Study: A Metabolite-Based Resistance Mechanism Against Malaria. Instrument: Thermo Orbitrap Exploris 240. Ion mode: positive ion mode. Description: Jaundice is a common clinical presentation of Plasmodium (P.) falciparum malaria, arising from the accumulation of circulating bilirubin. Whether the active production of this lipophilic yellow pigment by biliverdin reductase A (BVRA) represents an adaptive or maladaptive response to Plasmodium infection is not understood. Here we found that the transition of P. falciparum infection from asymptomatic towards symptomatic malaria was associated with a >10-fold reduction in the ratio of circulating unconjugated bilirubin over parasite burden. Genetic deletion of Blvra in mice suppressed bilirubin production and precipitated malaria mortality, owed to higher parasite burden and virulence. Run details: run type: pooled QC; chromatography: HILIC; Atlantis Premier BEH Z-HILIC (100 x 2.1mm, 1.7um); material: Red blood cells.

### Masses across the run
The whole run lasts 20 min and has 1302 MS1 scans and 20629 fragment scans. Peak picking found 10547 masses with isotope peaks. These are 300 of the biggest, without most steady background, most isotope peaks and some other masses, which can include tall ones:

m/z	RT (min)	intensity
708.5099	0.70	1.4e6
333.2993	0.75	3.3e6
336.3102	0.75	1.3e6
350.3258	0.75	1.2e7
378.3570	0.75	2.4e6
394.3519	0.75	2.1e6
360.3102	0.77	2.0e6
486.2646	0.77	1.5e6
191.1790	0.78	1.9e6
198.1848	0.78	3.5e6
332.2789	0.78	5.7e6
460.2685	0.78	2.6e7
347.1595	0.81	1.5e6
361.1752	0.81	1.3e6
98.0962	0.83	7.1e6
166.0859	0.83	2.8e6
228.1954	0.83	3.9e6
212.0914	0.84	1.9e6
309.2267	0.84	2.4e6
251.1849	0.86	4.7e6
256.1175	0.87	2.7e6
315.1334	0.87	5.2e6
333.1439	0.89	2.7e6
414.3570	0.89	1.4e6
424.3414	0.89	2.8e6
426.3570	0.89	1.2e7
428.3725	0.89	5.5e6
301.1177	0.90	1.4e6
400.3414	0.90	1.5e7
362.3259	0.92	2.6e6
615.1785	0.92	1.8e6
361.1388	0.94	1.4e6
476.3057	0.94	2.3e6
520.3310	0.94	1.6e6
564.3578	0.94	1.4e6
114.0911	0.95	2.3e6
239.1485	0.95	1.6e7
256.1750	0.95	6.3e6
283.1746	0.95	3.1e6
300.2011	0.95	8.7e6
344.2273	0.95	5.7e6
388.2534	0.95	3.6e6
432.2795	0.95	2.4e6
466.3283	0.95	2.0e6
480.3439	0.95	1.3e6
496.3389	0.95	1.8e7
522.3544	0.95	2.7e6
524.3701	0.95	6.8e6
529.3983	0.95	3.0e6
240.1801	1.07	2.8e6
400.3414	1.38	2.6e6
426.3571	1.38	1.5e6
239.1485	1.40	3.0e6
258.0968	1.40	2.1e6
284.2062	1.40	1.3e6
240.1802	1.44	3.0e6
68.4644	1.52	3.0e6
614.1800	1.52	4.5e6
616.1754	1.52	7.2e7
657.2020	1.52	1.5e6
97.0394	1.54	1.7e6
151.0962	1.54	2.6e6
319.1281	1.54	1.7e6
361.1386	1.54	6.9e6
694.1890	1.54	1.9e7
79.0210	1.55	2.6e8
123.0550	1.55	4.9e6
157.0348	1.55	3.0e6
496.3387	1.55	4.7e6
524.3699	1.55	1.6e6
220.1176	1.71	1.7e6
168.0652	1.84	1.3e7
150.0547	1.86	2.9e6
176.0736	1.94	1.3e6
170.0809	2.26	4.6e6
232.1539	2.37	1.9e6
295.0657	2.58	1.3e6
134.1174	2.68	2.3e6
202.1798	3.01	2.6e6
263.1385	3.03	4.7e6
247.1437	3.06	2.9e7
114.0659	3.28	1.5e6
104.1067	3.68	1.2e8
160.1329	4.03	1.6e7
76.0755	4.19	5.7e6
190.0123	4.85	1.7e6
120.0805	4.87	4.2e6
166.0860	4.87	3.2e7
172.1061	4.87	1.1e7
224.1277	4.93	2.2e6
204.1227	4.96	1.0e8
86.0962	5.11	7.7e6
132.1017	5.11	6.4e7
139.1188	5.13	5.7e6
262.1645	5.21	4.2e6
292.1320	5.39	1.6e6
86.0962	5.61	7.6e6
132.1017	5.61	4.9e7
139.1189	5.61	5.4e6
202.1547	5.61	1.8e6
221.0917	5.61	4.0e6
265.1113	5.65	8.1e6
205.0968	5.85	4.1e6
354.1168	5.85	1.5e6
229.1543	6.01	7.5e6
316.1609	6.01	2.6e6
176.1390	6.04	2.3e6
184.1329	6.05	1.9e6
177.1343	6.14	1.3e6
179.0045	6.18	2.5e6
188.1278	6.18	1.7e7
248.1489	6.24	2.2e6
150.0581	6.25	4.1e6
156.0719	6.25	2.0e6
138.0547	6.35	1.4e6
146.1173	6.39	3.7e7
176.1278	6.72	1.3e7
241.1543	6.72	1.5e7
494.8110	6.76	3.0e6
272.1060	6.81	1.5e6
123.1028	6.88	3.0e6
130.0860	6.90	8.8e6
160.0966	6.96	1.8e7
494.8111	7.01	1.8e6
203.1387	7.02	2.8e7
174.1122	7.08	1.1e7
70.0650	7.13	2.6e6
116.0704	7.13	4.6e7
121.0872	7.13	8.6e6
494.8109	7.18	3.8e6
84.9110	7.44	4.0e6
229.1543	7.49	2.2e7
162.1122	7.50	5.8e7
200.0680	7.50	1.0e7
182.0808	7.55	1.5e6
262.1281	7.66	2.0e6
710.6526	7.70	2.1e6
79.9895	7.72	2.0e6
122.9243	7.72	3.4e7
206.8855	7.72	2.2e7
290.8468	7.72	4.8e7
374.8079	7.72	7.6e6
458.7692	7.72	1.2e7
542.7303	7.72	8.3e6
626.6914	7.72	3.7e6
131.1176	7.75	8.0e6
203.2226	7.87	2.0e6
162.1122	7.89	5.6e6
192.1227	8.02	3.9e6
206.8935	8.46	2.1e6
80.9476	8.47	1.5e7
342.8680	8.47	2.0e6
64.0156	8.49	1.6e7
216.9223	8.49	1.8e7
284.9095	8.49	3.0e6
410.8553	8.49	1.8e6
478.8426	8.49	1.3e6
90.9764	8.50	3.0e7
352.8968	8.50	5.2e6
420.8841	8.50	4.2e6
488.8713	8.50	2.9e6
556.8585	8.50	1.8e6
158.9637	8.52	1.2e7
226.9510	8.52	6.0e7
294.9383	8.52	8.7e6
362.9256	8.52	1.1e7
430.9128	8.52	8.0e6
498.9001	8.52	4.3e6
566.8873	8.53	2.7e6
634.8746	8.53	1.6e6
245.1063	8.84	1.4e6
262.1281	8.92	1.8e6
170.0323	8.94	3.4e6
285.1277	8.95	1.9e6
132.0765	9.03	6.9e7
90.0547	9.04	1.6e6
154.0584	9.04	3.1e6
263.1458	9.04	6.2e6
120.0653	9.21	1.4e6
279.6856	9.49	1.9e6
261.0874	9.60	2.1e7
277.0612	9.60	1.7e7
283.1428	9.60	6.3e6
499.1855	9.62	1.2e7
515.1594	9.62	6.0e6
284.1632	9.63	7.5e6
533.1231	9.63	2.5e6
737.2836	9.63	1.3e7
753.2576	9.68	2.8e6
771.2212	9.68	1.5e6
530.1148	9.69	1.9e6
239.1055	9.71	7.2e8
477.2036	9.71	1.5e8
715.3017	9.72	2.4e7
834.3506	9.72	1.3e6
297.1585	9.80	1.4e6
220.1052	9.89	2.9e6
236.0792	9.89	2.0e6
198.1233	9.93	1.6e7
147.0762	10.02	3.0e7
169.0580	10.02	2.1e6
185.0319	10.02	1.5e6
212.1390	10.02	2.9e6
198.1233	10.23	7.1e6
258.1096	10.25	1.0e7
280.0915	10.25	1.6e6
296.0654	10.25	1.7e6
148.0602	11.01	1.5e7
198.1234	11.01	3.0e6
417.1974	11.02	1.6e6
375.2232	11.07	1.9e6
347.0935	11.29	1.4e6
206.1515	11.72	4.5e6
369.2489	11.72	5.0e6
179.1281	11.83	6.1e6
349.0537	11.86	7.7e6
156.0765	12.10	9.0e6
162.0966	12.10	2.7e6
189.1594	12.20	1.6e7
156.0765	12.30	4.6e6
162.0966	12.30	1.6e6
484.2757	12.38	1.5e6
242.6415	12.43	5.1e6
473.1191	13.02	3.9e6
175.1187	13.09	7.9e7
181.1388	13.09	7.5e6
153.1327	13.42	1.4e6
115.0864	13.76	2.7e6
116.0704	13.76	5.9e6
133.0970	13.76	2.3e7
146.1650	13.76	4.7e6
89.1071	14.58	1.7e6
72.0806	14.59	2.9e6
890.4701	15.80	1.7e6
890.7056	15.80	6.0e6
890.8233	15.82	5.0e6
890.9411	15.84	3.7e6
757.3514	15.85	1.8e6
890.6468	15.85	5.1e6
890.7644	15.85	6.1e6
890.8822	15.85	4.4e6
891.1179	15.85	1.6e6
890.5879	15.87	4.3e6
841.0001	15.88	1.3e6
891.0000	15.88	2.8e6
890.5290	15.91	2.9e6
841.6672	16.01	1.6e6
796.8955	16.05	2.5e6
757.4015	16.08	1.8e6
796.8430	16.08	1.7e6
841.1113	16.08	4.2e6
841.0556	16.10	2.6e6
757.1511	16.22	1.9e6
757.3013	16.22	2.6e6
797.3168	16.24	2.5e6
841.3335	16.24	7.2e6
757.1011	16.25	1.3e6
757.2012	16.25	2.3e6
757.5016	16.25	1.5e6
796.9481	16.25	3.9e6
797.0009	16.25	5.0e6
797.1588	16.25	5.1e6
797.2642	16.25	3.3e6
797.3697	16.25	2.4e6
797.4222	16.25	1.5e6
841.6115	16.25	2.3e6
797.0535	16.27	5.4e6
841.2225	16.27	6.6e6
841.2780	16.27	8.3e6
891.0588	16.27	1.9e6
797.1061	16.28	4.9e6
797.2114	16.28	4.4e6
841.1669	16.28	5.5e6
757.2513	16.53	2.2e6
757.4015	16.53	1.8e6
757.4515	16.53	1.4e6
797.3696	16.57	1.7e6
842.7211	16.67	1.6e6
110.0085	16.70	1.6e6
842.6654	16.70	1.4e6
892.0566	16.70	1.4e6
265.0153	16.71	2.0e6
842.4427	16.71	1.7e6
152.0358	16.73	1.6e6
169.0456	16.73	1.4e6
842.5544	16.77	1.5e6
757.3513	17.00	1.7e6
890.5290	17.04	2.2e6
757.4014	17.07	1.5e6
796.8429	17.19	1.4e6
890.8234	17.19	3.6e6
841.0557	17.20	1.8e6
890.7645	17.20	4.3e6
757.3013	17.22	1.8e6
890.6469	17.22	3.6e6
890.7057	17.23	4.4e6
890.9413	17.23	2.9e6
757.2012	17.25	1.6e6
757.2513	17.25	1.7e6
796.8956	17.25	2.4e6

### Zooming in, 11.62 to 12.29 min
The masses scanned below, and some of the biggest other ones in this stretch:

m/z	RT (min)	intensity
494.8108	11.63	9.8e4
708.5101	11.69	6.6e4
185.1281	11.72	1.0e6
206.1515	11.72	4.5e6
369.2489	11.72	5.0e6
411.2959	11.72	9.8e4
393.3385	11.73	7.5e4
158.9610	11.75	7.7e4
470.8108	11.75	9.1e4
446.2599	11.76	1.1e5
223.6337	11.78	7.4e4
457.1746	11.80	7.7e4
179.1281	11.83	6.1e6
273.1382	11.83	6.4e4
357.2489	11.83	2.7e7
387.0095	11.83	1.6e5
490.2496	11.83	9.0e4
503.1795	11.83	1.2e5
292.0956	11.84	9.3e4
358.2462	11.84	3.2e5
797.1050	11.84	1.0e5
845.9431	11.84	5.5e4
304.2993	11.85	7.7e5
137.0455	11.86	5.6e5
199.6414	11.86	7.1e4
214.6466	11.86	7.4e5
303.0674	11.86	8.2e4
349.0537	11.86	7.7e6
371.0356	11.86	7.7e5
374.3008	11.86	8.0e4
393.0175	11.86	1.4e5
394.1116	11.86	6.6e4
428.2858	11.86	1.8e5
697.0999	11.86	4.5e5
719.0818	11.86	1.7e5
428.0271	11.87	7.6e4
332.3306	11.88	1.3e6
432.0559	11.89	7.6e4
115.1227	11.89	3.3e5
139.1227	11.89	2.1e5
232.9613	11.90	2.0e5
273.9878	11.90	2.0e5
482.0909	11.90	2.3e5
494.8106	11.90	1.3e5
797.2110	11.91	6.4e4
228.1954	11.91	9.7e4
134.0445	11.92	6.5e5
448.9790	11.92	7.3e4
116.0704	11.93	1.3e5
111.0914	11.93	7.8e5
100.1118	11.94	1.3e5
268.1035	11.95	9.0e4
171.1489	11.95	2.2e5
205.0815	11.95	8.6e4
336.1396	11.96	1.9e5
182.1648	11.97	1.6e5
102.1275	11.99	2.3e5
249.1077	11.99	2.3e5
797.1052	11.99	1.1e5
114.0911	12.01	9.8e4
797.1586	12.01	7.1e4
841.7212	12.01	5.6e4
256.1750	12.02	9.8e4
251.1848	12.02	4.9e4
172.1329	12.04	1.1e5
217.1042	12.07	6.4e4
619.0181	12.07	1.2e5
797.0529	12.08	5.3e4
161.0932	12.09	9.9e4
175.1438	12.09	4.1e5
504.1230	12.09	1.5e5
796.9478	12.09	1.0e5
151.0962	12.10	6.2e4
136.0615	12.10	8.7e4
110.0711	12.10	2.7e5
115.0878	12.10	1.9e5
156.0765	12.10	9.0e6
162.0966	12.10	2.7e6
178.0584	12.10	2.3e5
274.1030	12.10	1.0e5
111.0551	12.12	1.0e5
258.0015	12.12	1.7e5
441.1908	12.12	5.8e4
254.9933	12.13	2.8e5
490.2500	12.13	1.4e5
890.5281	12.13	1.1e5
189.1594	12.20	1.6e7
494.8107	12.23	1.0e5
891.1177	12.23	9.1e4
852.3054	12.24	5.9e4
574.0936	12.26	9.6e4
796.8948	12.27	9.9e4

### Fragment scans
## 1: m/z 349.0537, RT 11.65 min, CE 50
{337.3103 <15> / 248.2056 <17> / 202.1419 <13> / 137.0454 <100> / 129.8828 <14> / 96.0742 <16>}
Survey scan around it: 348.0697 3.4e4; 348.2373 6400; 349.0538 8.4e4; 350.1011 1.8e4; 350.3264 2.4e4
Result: [M+H]+ of C10H13N4O8P; best candidate, uncertain: Inosine-5'-monophosphate, O=c1nc[nH]c2c1ncn2C1OC(COP(=O)(O)O)C(O)C1O. Confidence 0.53.
Chance of each structure for C10H13N4O8P [M+H]+:
0.53 Inosine-5'-monophosphate, O=c1nc[nH]c2c1ncn2C1OC(COP(=O)(O)O)C(O)C1O
0.47 none of these
Peak assignments:
137.0454 C5H5N4O+

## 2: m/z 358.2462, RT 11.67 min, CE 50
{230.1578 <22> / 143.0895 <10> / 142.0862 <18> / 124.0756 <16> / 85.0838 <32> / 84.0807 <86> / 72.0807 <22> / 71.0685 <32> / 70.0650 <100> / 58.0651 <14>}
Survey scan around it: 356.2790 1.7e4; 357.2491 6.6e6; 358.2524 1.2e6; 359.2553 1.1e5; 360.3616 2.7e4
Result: Small ions: 142.0862 C7H12NO2+, 124.0756 C7H10NO+, 84.0807 C5H10N+, 72.0807 C4H10N+, 70.0650 C4H8N+, 58.0651 C3H8N+. The spectrum may be mixed.

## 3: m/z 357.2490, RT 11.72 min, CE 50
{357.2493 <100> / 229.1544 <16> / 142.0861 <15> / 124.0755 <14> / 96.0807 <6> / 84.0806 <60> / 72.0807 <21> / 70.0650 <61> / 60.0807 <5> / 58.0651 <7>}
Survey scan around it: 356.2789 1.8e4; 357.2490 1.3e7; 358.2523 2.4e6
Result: Ion C17H33N4O4+, likely [M+H]+ of C17H32N4O4; structure open. The call may need more than this one scan. Confidence 0.70.
Peak assignments:
357.2493 C17H33N4O4+ (precursor)
229.1544 C11H21N2O3+
142.0861 C7H12NO2+
124.0755 C7H10NO+
96.0807 C6H10N+
84.0806 C5H10N+
72.0807 C4H10N+
70.0650 C4H8N+
60.0807 C3H10N+
58.0651 C3H8N+

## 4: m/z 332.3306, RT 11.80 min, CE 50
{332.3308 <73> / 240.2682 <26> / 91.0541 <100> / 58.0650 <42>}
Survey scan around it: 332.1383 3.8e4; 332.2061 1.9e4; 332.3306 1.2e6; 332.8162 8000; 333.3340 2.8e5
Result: Ion formula C23H42N+; adduct and structure open. Confidence 1.00. Likely class: Benzene and substituted derivatives.
Peak assignments:
332.3308 C23H42N+ (precursor)
240.2682 C16H34N+ (C7H8 lost)
91.0541 C7H7+
58.0650 C3H8N+

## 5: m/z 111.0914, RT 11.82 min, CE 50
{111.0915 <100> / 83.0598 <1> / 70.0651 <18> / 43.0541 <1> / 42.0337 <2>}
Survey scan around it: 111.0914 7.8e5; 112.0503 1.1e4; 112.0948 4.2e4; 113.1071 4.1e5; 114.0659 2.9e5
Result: Ion formula C6H11N2+; adduct and structure open. Confidence 0.99.
Peak assignments:
111.0915 C6H11N2+ (precursor)
83.0598 C4H7N2+ (C2H4 lost)
70.0651 C4H8N+ (C2H3N lost)
43.0541 C3H7+ (C3H4N2 lost)
42.0337 C2H4N+ (C4H7N lost)

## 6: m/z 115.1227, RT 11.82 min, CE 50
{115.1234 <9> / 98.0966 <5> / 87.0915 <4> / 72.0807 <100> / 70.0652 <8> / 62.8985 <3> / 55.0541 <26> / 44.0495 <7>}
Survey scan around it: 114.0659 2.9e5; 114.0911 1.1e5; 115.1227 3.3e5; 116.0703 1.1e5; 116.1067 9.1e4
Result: Ion C6H15N2+, likely [M+H]+ of C6H14N2; structure open. Confidence 0.74.
Chance of each structure for C6H14N2 [M+H]+:
0.05 2,4,5-trimethylimidazolidine, CC1NC(C)C(C)N1
0.04 2-methyl-1,3-diazepane, CC1NCCCCN1
0.04 N'-ethenylbutane-1,4-diamine, C=CNCCCCN
0.03 2-(aziridin-1-yl)-2-methylpropan-1-amine, CC(C)(CN)N1CC1
0.84 none of these
Peak assignments:
115.1234 C6H15N2+ (precursor)
98.0966 C6H12N+ (NH3 lost)
72.0807 C4H10N+ (C2H5N lost)
70.0652 C4H8N+ (C2H7N lost)
55.0541 C4H7+ (C2H8N2 lost)
44.0495 C2H6N+ (C4H9N lost)

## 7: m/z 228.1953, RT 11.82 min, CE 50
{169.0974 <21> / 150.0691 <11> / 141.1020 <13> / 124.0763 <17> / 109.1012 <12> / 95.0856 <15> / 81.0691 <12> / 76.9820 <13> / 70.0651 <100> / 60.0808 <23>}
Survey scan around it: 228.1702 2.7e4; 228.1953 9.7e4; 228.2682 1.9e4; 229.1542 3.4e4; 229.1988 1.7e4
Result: Ion formula C13H26NO2+; adduct and structure open. Confidence 0.98.
Peak assignments:
124.0763 C7H10NO+
109.1012 C8H13+
95.0856 C7H11+
81.0691 C6H9+
70.0651 C4H8N+
60.0808 C3H10N+

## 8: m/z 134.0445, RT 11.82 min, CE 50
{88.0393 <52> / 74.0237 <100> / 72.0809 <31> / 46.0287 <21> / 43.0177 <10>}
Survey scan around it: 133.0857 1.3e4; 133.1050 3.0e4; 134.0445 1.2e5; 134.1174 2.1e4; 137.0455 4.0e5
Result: [M+H]+ of C4H7NO4: Aspartic acid, NC(CC(=O)O)C(=O)O. Confidence 0.93. Likely class: Carboxylic acids and derivatives.
Chance of each structure for C4H7NO4 [M+H]+:
0.93 Aspartic acid, NC(CC(=O)O)C(=O)O
0.07 none of these
Peak assignments:
88.0393 C3H6NO2+ (CH2O2 lost)
74.0237 C2H4NO2+ (C2H4O2 lost)
46.0287 CH4NO+ (C3H4O3 lost)
43.0177 C2H3O+ (C2H5NO3 lost)

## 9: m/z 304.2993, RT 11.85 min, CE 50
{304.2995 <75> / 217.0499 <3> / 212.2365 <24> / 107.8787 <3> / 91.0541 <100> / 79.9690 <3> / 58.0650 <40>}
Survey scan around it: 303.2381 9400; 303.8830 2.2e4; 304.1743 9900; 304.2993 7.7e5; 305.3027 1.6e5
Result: Ion formula C21H38N+; adduct and structure open. Confidence 1.00. Likely class: Benzene and substituted derivatives.
Peak assignments:
304.2995 C21H38N+ (precursor)
212.2365 C14H30N+ (C7H8 lost)
91.0541 C7H7+
58.0650 C3H8N+

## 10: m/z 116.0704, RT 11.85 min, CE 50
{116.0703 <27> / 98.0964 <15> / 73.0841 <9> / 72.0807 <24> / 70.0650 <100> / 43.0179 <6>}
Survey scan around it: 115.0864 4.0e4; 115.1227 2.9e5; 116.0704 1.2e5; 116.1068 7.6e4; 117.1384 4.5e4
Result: [M+H]+ of C5H9NO2: Proline, O=C(O)C1CCCN1. Confidence 0.94. Likely class: Carboxylic acids and derivatives.
Chance of each structure for C5H9NO2 [M+H]+:
0.94 Proline, O=C(O)C1CCCN1
0.06 none of these
Peak assignments:
116.0703 C5H10NO2+ (precursor)
72.0807 C4H10N+ (CO2 lost)
70.0650 C4H8N+ pyrrolinium (proline/pyrrolidine immonium)
43.0179 C2H3O+ (C3H7NO lost)

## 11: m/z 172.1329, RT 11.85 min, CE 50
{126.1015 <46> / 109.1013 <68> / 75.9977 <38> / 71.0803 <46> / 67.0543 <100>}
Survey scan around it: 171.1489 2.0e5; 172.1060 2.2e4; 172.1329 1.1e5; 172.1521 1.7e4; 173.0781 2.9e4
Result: Ion formula C9H18NO2+; adduct and structure open. Confidence 0.99.
Peak assignments:
109.1013 C8H13+ (CH5NO2 lost)
67.0543 C5H7+

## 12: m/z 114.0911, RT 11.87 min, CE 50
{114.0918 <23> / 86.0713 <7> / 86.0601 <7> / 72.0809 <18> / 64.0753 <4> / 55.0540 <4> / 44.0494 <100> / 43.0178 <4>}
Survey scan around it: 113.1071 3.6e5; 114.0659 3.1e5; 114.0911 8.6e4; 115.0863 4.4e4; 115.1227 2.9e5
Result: Ion formula C6H12NO+; adduct and structure open. Confidence 0.97.
Peak assignments:
114.0918 C6H12NO+ (precursor)
86.0601 C4H8NO+ (C2H4 lost)
72.0809 C4H10N+ (C2H2O lost)
55.0540 C4H7+ (C2H5NO lost)
44.0494 C2H6N+ (C4H6O lost)
43.0178 C2H3O+ (C4H9N lost)

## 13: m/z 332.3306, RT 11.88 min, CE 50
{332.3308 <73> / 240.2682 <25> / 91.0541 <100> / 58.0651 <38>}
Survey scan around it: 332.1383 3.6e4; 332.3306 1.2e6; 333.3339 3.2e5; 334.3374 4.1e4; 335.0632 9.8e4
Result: [M]+ of C23H42N: Benzyl-dimethyl-tetradecylammonium, CCCCCCCCCCCCCC[N+](C)(C)Cc1ccccc1, or an isomer much like it. Confidence 0.97. Likely class: Benzene and substituted derivatives.
Peak assignments:
332.3308 C23H42N+ (precursor)
240.2682 C16H34N+ (C7H8 lost)
91.0541 C7H7+
58.0651 C3H8N+

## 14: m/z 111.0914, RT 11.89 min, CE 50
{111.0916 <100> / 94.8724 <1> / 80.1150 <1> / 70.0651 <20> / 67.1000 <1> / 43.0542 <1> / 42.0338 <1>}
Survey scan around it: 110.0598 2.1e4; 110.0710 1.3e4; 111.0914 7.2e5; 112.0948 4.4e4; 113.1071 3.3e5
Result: Ion formula C6H11N2+; adduct and structure open. Confidence 0.98.
Peak assignments:
111.0916 C6H11N2+ (precursor)
70.0651 C4H8N+ (C2H3N lost)
43.0542 C3H7+ (C3H4N2 lost)
42.0338 C2H4N+ (C4H7N lost)

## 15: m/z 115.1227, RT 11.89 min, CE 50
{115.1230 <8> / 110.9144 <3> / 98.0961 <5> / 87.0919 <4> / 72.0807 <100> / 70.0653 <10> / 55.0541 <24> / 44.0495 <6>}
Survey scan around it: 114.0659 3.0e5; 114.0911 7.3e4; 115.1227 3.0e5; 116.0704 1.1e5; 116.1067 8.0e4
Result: Ion C6H15N2+, likely [M+H]+ of C6H14N2; structure open. Confidence 0.74.
Chance of each structure for C6H14N2 [M+H]+:
0.05 2,4,5-trimethylimidazolidine, CC1NC(C)C(C)N1
0.04 2-methyl-1,3-diazepane, CC1NCCCCN1
0.04 N'-ethenylbutane-1,4-diamine, C=CNCCCCN
0.03 2-(aziridin-1-yl)-2-methylpropan-1-amine, CC(C)(CN)N1CC1
0.84 none of these
Peak assignments:
115.1230 C6H15N2+ (precursor)
98.0961 C6H12N+ (NH3 lost)
87.0919 C4H11N2+ (C2H4 lost)
72.0807 C4H10N+ (C2H5N lost)
70.0653 C4H8N+ (C2H7N lost)
55.0541 C4H7+ (C2H8N2 lost)
44.0495 C2H6N+ (C4H9N lost)

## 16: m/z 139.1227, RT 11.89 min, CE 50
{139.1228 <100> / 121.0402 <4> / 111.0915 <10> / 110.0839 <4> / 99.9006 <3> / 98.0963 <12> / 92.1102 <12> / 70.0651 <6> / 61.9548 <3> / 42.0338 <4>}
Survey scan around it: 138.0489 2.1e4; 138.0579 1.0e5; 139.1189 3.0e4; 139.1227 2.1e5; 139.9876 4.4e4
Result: Ion formula C8H15N2+; adduct and structure open. Confidence 1.00.
Peak assignments:
139.1228 C8H15N2+ (precursor)
111.0915 C6H11N2+ (C2H4 lost)
98.0963 C6H12N+ (C2H3N lost)
70.0651 C4H8N+ (C4H7N lost)
42.0338 C2H4N+ (C6H11N lost)

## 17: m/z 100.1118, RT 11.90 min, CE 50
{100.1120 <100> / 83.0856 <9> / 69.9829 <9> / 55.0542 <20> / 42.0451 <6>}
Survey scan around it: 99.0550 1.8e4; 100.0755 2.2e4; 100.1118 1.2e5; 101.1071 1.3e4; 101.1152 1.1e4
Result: Ion formula C6H14N+; adduct and structure open. Confidence 1.00.
Peak assignments:
100.1120 C6H14N+ (precursor)
83.0856 C6H11+ (NH3 lost)
55.0542 C4H7+ (C2H7N lost)

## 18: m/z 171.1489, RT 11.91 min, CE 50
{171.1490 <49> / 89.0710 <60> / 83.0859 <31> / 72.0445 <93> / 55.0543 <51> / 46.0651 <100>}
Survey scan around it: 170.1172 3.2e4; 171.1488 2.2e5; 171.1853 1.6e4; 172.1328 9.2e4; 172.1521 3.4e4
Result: [M+H]+ of C9H18N2O: 3-Cyclohexyl-1,1-dimethylurea, CN(C)C(=O)NC1CCCCC1. Confidence 0.92. Likely class: Organic carbonic acids and derivatives.
Chance of each structure for C9H18N2O [M+H]+:
0.92 3-Cyclohexyl-1,1-dimethylurea, CN(C)C(=O)NC1CCCCC1
0.08 none of these
Peak assignments:
171.1490 C9H19N2O+ (precursor)
89.0710 C3H9N2O+ (C6H10 lost)
83.0859 C6H11+ from *C1CCCCC1
72.0445 C3H6NO+ (C6H13N lost)
55.0543 C4H7+
46.0651 C2H8N+

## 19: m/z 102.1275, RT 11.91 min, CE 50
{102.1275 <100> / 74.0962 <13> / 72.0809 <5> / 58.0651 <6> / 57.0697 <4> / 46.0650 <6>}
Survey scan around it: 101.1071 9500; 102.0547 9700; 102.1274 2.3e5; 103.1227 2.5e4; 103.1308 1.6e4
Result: Ion formula C6H16N+; adduct and structure open. Confidence 1.00. Likely class: Organonitrogen compounds.
Peak assignments:
102.1275 C6H16N+ (precursor)
74.0962 C4H12N+ (C2H4 lost)
72.0809 C4H10N+ (C2H6 lost)
58.0651 C3H8N+ (C3H8 lost)
57.0697 C4H9+ (C2H7N lost)
46.0650 C2H8N+ (C4H8 lost)

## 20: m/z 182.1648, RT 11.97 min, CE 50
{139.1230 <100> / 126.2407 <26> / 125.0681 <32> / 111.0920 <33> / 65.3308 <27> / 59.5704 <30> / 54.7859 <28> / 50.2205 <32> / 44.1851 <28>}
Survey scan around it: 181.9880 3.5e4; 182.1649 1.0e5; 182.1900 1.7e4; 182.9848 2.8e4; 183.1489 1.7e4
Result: Ion C10H20N3+, likely [M+H]+ of C10H19N3; structure open. Some main peaks are unassigned, so the spectrum may be mixed.

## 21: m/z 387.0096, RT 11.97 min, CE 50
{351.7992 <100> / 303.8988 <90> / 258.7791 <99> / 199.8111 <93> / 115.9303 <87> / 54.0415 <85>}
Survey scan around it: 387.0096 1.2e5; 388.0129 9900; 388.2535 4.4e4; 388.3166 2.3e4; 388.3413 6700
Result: This mass peaks at the same time as that of scan 1, and the two masses fit one molecule, C10H13N4O8P, as [M+H]+ there and [M+K]+ here. That would make the ion C10H13KN4O8P+.

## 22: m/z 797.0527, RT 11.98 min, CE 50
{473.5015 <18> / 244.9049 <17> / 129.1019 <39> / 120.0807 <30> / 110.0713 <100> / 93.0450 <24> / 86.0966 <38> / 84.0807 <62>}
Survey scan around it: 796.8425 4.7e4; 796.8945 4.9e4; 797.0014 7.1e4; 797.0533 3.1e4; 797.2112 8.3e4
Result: Small ions: 129.1019 C6H13N2O+, 120.0807 C8H10N+, 110.0713 C5H8N3+, 93.0450 C5H5N2+, 86.0966 C5H12N+, 84.0807 C5H10N+. The spectrum may be mixed.

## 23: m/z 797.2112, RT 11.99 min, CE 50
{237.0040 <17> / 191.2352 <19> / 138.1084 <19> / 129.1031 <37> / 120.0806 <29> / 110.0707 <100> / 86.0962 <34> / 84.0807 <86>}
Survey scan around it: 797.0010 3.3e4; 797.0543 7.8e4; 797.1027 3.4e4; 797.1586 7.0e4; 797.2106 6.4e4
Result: Small ions: 120.0806 C8H10N+, 110.0707 C5H8N3+, 86.0962 C5H12N+, 84.0807 C5H10N+. The spectrum may be mixed.

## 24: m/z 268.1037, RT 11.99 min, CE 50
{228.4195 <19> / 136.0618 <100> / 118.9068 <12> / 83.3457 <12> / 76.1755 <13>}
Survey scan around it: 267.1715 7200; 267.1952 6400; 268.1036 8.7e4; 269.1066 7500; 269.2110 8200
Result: Ion formula C10H14N5O4+; adduct and structure open. This scan alone may not settle the call. Confidence 0.92.
Chance of each structure for C10H13N5O4 [M+H]+:
0.12 2-(hydroxymethyl)-5-(2-imino-1H-purin-9-yl)oxolane-3,4-diol, N=c1nc2c(c[nH]1)ncn2C1OC(CO)C(O)C1O
0.05 Adenosine, Nc1ncnc2c1ncn2C1OC(CO)C(O)C1O
0.04 2-(6-aminopurin-9-yl)oxane-3,4,5-triol, Nc1ncnc2c1ncn2C1OCC(O)C(O)C1O
0.79 none of these
Peak assignments:
136.0618 C5H6N5+

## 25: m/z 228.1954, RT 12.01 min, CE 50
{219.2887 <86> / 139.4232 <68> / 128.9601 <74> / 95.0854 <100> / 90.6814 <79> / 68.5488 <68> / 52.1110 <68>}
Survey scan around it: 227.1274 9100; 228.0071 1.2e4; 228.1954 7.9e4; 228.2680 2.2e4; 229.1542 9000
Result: Ion formula C13H26NO2+; adduct and structure open. This scan alone may not settle the call. Some main peaks are unassigned, so the spectrum may be mixed.

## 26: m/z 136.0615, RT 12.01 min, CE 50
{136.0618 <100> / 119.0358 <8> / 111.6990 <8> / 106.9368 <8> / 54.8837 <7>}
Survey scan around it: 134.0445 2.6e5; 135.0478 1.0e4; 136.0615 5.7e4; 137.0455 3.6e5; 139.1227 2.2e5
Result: Ion formula C5H6N5+; adduct and structure open. This scan alone may not settle the call.

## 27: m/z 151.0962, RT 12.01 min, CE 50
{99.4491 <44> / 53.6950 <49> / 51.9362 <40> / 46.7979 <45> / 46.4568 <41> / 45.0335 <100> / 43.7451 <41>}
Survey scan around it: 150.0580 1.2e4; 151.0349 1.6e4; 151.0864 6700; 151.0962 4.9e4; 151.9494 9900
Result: Ion formula C6H15O4+; adduct and structure open. This scan alone may not settle the call. Some main peaks are unassigned, so the spectrum may be mixed.

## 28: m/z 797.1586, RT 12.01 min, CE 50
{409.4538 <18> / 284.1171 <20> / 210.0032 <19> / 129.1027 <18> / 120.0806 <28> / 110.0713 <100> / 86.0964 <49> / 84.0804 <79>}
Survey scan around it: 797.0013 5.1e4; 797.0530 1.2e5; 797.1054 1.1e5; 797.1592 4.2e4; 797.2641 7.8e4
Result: Small ions: 120.0806 C8H10N+, 110.0713 C5H8N3+, 86.0964 C5H12N+, 84.0804 C5H10N+. The spectrum may be mixed.

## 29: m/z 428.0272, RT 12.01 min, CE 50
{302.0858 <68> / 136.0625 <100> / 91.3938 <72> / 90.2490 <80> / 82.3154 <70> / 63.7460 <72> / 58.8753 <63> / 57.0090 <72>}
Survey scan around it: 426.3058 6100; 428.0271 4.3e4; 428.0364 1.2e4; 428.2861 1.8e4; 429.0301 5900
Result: Reads as inorganic or metal-containing ion. This scan alone may not settle the call. Confidence 0.78.

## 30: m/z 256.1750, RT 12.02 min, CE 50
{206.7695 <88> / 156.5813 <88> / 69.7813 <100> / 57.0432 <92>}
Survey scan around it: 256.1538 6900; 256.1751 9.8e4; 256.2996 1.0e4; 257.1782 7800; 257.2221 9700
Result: Ion formula probably C10H26NO6+. This ion alone may not settle the call. Some main peaks are unassigned, so the spectrum may be mixed.

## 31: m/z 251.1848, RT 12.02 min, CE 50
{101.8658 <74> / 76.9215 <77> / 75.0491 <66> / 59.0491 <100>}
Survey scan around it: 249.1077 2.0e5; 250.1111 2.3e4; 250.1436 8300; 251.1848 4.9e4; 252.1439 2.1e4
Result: Ion formula probably C12H27O5+. Some main peaks are unassigned, so the spectrum may be mixed.

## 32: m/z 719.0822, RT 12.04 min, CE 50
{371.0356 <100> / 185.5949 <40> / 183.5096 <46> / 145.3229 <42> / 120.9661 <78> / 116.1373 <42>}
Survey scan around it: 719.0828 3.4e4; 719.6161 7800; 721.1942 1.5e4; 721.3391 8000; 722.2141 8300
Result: This mass peaks at the same time as that of scan 1, and together they fit one molecule, C10H13N4O8P, as [M+H]+ there and [2M+Na]+ here. The ion is then C20H26N8NaO16P2+.

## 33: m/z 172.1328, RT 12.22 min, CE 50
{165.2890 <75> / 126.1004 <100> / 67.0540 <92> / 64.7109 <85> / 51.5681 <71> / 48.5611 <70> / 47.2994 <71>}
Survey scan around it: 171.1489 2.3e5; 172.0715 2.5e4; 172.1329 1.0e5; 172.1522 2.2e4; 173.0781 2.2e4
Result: Ion formula C9H18NO2+; adduct and structure open. This scan alone may not settle the call. Some main peaks are unassigned, so the spectrum may be mixed.

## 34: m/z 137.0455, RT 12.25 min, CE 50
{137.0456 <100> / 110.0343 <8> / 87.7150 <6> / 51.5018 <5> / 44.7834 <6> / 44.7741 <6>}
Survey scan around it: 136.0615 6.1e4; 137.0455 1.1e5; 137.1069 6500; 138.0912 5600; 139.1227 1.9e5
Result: This mass peaks at the same time as that of scan 1, which has this ion among its fragments, so it may be a piece broken off in the ion source. Without that clue: Ion formula C5H5N4O+; adduct and structure open. This scan alone may not settle the call.

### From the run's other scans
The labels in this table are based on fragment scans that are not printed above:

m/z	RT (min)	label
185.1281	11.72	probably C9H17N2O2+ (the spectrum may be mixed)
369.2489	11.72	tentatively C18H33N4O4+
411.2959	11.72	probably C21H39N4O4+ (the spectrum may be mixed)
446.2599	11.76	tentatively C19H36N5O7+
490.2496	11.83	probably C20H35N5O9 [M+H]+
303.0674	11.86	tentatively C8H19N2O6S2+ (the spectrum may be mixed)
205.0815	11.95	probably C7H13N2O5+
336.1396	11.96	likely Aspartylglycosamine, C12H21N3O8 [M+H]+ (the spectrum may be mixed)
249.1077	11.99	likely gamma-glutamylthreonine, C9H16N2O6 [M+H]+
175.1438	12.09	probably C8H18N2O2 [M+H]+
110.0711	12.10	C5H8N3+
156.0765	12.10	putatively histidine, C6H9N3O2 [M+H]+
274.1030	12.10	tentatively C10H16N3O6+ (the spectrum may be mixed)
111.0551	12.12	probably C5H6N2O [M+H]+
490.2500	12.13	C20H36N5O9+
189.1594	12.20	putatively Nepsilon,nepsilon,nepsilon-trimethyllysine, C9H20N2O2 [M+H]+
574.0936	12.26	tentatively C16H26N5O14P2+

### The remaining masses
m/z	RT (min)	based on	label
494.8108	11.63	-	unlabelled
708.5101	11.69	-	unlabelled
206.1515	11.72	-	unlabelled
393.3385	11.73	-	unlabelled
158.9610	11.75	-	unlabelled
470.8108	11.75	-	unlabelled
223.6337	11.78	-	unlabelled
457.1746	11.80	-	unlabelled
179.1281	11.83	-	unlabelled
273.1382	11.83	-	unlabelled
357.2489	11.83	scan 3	probably C17H32N4O4 [M+H]+
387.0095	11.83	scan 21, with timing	probably [M+K]+ of the molecule that gives 349.0537 (tentatively Inosine-5'-monophosphate)
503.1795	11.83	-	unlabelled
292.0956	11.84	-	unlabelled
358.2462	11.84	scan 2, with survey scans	probably an isotope peak of 357.2489
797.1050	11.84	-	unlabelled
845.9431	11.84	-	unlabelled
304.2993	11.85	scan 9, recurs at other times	C21H38N+ (perhaps background, or a peak's tail)
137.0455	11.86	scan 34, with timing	C5H5N4O+, probably an in-source fragment of the molecule that gives 349.0537 (tentatively Inosine-5'-monophosphate)
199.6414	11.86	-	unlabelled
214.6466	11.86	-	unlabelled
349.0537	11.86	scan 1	tentatively Inosine-5'-monophosphate, C10H13N4O8P [M+H]+
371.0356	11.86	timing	probably [M+Na]+ of the molecule that gives 349.0537 (tentatively Inosine-5'-monophosphate)
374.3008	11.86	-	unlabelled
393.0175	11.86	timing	probably [M+2Na-H]+ of the molecule that gives 349.0537 (tentatively Inosine-5'-monophosphate)
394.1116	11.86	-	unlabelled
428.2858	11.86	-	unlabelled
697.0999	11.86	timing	probably [2M+H]+ of the molecule that gives 349.0537 (tentatively Inosine-5'-monophosphate)
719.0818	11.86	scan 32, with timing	probably [2M+Na]+ of the molecule that gives 349.0537 (tentatively Inosine-5'-monophosphate)
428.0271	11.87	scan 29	probably an inorganic or metal-containing ion
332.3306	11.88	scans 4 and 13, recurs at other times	Benzyl-dimethyl-tetradecylammonium or an isomer, C23H42N [M]+, usually a lab contaminant (perhaps background, or a peak's tail)
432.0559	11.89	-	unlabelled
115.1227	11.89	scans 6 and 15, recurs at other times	probably C6H14N2 [M+H]+ (perhaps background, or a peak's tail)
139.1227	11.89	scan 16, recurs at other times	C8H15N2+ (perhaps background, or a peak's tail)
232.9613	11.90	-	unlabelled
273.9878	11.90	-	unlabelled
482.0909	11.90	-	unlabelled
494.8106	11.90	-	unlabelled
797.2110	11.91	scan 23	unlabelled
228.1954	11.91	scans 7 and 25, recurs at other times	C13H26NO2+ (perhaps background, or a peak's tail)
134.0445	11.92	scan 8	Aspartic acid, C4H7NO4 [M+H]+
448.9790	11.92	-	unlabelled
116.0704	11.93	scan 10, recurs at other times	Proline, C5H9NO2 [M+H]+ (perhaps background, or a peak's tail)
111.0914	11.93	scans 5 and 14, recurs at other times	C6H11N2+ (perhaps background, or a peak's tail)
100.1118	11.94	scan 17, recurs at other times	C6H14N+ (perhaps background, or a peak's tail)
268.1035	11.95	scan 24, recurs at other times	probably C10H14N5O4+ (perhaps background, or a peak's tail)
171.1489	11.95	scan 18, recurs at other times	3-Cyclohexyl-1,1-dimethylurea, C9H18N2O [M+H]+ (perhaps background, or a peak's tail)
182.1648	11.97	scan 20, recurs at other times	probably C10H19N3 [M+H]+ (the spectrum may be mixed) (perhaps background, or a peak's tail)
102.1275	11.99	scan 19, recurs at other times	C6H16N+ (perhaps background, or a peak's tail)
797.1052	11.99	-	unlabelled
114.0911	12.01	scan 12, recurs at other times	C6H12NO+ (perhaps background, or a peak's tail)
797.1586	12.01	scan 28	unlabelled
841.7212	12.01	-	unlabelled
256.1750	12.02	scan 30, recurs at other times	tentatively C10H26NO6+ (the spectrum may be mixed) (perhaps background, or a peak's tail)
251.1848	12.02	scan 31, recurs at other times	tentatively C12H27O5+ (the spectrum may be mixed) (perhaps background, or a peak's tail)
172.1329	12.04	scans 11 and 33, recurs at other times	C9H18NO2+ (perhaps background, or a peak's tail)
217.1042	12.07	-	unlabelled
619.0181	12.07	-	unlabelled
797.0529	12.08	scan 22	unlabelled
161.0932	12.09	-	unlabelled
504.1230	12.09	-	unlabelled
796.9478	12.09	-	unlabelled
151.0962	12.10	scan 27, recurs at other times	probably C6H15O4+ (the spectrum may be mixed) (perhaps background, or a peak's tail)
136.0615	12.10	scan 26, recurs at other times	probably C5H6N5+ (perhaps background, or a peak's tail)
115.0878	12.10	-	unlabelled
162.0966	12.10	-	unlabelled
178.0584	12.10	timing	probably [M+Na]+ of the molecule that gives 156.0765 (putatively histidine)
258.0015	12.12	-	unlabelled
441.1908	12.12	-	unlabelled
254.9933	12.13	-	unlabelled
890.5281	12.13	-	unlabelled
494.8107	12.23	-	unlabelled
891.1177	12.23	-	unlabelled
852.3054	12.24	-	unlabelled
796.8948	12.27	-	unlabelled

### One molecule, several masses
- At 11.86 min, 7 masses probably come from one molecule, tentatively Inosine-5'-monophosphate (C10H13N4O8P): 349.0537 [M+H]+, 371.0356 [M+Na]+, 387.0095 [M+K]+, 393.0175 [M+2Na-H]+, 697.0999 [2M+H]+, 719.0818 [2M+Na]+ and 137.0455 fragment.
- At 12.10 min, 2 masses probably come from one molecule, putatively histidine (C6H9N3O2): 156.0765 [M+H]+ and 178.0584 [M+Na]+.